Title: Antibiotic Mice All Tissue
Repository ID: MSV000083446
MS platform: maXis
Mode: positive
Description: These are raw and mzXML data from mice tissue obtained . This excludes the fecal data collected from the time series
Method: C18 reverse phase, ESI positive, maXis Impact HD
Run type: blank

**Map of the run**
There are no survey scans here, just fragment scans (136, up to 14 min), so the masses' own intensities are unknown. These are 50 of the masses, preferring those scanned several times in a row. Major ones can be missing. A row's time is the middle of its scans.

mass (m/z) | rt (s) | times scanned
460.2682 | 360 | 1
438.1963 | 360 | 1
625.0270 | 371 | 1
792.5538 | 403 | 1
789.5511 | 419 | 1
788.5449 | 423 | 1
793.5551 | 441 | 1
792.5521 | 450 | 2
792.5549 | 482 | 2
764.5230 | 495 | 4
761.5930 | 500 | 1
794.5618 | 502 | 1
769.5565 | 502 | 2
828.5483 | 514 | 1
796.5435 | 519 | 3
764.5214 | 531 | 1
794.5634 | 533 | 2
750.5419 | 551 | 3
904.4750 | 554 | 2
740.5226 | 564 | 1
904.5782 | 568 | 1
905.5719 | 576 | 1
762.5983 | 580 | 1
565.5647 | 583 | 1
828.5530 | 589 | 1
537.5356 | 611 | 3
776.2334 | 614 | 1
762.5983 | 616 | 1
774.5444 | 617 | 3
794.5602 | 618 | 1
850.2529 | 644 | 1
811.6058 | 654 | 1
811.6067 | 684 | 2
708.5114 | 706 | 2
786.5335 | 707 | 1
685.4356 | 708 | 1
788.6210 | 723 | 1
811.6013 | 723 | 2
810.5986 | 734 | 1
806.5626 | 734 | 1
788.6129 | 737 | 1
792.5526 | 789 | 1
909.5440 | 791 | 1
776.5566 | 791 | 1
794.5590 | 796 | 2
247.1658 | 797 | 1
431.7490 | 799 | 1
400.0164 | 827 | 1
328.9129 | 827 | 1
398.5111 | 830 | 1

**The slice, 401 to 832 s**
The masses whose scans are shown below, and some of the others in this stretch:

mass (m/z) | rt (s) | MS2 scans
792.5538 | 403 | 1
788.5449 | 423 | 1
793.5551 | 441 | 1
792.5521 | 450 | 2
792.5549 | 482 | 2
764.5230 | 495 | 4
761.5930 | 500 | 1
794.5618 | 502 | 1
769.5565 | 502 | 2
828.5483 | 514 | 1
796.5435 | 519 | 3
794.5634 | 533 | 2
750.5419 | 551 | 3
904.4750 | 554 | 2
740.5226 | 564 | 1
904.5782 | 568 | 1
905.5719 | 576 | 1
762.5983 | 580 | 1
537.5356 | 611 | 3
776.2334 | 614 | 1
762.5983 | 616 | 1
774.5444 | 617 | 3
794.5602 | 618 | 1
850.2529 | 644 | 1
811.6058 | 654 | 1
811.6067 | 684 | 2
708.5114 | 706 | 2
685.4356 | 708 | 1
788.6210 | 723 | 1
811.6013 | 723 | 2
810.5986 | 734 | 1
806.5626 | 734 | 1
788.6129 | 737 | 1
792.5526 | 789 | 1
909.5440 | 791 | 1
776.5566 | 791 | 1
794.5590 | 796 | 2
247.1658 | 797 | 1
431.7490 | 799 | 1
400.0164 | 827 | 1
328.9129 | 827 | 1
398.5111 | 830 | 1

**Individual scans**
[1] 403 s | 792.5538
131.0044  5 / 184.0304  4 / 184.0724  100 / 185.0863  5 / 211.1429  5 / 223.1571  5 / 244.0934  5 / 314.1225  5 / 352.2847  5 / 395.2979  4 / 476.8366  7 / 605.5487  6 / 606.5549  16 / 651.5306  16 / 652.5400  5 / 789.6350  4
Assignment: Ion formula C45H79NO8P+; adduct and structure open. (p = 0.98). Class: Glycerophospholipids.
Fragment ions: 244.0934 C7H19NO6P+; 352.2847 C21H38NO3+; 605.5487 C39H73O4+ (C6H6NO4P lost); 652.5400 C39H75NO4P+ (C6H4O4 lost)

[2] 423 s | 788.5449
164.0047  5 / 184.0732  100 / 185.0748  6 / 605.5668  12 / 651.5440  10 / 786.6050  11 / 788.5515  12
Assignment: A weak lead: PC 34:3;O2, C42H78NO10P, [M+H]+. (p = 0.64)

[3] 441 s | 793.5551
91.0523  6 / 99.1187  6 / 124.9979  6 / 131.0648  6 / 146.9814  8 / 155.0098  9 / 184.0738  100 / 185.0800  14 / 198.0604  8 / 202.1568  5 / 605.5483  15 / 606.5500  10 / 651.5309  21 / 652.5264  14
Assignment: Ion formula probably C45H79NO8P+.

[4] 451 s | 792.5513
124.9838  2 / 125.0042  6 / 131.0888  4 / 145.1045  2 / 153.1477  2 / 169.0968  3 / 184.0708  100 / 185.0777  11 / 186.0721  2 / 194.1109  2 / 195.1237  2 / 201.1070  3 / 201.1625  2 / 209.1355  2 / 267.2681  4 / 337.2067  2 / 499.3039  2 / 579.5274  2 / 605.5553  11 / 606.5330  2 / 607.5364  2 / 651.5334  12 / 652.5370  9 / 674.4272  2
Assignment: Ion formula probably C45H79NO8P+. This scan alone may not settle the call.

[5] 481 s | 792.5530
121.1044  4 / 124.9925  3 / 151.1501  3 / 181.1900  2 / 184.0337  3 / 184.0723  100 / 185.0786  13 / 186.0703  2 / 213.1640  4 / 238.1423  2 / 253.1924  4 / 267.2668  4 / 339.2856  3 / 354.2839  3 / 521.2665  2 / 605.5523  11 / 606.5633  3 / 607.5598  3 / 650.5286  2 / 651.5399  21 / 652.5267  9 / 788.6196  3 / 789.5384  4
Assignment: Ion formula C45H79NO8P+; adduct and structure open. (p = 0.97) Class: Glycerophospholipids.

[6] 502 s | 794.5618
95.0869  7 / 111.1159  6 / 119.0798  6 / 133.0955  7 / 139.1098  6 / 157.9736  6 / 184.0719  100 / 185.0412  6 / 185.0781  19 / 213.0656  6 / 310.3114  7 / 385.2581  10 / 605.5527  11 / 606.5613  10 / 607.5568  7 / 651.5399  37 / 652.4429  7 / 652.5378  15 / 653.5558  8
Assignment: Ion C45H81NO8P+, likely [M+H]+ of C45H80NO8P; structure open. (p = 0.92). Class: Glycerophospholipids.
Fragment ions: 111.1159 C8H15+; 213.0656 C10H14O3P+; 310.3114 C20H40NO+

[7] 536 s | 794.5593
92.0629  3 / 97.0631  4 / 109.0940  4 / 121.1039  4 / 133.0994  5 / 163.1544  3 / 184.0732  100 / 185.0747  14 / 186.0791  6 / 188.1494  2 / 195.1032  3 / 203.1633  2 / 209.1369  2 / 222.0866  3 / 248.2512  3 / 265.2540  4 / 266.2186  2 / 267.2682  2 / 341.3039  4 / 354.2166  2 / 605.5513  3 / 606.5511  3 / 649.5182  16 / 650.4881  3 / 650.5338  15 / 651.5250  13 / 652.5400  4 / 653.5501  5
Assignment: Ion formula probably C45H79NO8P+.

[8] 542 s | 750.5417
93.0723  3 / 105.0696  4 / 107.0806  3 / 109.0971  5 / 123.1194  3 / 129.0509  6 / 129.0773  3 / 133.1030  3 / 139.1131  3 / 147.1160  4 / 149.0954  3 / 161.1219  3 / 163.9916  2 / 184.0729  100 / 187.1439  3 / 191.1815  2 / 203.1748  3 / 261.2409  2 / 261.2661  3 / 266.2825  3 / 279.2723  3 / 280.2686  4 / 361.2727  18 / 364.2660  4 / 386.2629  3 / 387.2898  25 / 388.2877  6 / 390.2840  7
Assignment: Ion formula C43H77NO7P+; adduct and structure open. (p = 0.95). Class: Glycerophospholipids.
Fragment ions: 147.1160 C11H15+; 361.2727 C23H37O3+; 387.2898 C25H39O3+

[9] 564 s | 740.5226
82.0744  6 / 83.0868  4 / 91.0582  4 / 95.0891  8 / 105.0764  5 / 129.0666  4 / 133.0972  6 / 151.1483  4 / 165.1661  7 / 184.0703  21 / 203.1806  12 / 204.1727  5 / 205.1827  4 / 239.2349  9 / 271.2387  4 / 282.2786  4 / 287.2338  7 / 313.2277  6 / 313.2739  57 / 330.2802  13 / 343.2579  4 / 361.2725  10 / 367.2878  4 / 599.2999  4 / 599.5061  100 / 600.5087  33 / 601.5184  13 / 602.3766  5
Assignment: Ion formula C41H75NO8P+; adduct and structure open. (p = 1.00). Class: Glycerophospholipids.
Fragment ions: 204.1727 C14H22N+; 239.2349 C16H31O+; 282.2786 C18H36NO+; 313.2739 C19H37O3+; 330.2802 C22H36NO+; 361.2725 C23H37O3+; 599.5061 C39H67O4+ (C2H8NO4P lost); 601.5184 C39H69O4+ (C2H6NO4P lost); 602.3766 C31H57NO8P+ (C10H18 lost)

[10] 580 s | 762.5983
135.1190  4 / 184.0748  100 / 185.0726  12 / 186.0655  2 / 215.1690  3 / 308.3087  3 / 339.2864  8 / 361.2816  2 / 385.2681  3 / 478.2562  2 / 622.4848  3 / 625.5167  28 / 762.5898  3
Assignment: Level 3: PC 34:0 | C42H84NO8P | [M+H]+.
Fragment ions: 339.2864 C21H39O3+

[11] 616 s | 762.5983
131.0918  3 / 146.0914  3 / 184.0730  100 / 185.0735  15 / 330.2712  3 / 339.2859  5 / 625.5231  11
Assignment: Fragments are those of a phosphatidylcholine. Mass fits PC 34:0, C42H84NO8P, as [M+H]+.

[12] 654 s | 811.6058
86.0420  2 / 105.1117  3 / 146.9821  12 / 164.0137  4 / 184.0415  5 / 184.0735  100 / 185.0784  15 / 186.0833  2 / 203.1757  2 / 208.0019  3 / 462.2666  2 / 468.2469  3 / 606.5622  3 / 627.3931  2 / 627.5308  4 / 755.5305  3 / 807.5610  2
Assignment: [M+H]+ of PC 38:4, C46H84NO8P. The selected precursor is its M+1 isotope peak. (p = 0.91)

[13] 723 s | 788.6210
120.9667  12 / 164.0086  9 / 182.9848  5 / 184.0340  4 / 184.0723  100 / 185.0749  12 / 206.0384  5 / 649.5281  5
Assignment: Ion C44H87NO8P+, likely [M+H]+ of C44H86NO8P; structure open. (p = 0.95). Class: Glycerophospholipids.
Fragment ions: 182.9848 C7H4O4P+

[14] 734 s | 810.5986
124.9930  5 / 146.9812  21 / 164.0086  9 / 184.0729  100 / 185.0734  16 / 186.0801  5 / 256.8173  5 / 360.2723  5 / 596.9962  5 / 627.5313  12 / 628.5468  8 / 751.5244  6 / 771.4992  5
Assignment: Ion formula C44H86NNaO8P+; adduct and structure open. (p = 0.95). Class: Glycerophospholipids.
Fragment ions: 146.9812 C2H5NaO4P+; 164.0086 C2H8NNaO4P+; 360.2723 C19H38NO5+; 751.5244 C41H77NaO8P+ (C3H9N lost)

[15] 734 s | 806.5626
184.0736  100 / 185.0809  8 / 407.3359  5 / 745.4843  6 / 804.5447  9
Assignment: Ion C46H81NO8P+, likely [M+H]+ of C46H80NO8P; structure open. (p = 0.81).
Fragment ions: 185.0809 C9H13O4+

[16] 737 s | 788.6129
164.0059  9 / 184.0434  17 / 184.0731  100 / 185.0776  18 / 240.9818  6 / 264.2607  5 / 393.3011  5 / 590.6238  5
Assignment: Lipid: PC 36:1 (C44H86NO8P, [M+H]+).
Fragment ions: 393.3011 C24H41O4+; 590.6238 C40H80NO+ (C4H7O7P lost)

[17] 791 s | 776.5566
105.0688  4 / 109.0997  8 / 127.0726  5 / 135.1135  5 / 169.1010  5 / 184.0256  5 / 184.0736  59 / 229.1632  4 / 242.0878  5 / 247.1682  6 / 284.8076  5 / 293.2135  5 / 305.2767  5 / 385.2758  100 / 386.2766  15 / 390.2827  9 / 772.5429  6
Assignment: Ion formula C45H79NO7P+; adduct and structure open. (p = 0.99). Class: Glycerophospholipids.
Fragment ions: 105.0688 C8H9+; 109.0997 C8H13+; 169.1010 C13H13+; 247.1682 C16H23O2+

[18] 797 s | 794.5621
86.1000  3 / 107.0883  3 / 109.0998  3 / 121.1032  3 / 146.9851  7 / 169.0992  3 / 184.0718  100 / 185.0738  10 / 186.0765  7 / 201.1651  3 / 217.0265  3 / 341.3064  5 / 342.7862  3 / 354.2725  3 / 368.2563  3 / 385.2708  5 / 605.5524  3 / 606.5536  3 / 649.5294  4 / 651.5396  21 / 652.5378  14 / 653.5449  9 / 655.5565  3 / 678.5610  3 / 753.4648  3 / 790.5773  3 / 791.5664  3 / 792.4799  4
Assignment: Ion formula C45H81NO8P+; adduct and structure open. (p = 0.99). Class: Glycerophospholipids.
Fragment ions: 146.9851 C4H4O4P+; 649.5294 C40H74O4P+ (C5H7NO4 lost)

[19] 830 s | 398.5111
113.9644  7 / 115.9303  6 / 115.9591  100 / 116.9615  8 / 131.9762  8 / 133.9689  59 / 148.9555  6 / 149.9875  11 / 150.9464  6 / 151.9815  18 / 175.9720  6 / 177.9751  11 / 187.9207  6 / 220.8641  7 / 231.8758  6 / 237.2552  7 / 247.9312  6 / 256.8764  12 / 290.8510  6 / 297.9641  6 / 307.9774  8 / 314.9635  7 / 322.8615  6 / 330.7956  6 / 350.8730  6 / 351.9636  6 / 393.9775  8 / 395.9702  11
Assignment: Reads as inorganic or metal-containing ion. (p = 0.80)

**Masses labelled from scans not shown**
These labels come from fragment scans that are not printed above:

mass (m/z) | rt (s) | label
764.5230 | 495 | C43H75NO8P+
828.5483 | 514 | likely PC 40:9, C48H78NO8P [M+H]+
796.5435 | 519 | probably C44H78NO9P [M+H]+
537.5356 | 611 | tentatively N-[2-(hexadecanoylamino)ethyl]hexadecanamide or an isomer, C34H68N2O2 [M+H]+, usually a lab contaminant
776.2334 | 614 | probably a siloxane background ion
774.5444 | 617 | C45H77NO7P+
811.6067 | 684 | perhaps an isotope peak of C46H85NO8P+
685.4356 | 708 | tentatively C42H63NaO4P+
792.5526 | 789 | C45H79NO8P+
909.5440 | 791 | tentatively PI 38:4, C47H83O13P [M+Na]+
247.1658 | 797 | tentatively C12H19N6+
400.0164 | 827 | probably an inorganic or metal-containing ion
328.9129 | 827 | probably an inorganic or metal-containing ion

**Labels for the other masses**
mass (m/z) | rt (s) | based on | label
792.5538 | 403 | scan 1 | C45H79NO8P+
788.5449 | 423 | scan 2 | tentatively PC 34:3;O2, C42H78NO10P [M+H]+
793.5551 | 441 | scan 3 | perhaps an isotope peak of C45H79NO8P+
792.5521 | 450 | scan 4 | tentatively C45H79NO8P+
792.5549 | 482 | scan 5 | C45H79NO8P+
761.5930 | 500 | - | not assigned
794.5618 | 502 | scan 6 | probably C45H80NO8P [M+H]+
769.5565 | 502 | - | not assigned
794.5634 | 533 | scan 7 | perhaps an isotope peak of C45H79NO8P+
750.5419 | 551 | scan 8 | C43H77NO7P+
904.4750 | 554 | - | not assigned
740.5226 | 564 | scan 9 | C41H75NO8P+
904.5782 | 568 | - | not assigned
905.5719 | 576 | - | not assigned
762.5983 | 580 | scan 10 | PC 34:0, C42H84NO8P [M+H]+
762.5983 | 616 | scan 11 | PC 34:0, C42H84NO8P [M+H]+
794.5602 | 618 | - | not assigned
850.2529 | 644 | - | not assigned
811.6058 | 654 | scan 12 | perhaps an isotope peak of C46H85NO8P+
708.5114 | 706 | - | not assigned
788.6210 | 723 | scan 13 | probably C44H86NO8P [M+H]+
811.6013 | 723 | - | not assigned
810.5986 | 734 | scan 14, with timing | probably [M+Na]+ of the molecule that gives 788.6129 (PC 36:1)
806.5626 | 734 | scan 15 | probably C46H80NO8P [M+H]+
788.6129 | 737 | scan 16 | PC 36:1, C44H86NO8P [M+H]+
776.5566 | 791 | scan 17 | C45H79NO7P+
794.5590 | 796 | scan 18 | C45H81NO8P+
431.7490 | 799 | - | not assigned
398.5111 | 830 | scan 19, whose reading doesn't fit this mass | not assigned

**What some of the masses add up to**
- At 737 s, 2 masses probably come from one molecule, PC 36:1 (C44H86NO8P): 788.6129 [M+H]+ and 810.5986 [M+Na]+.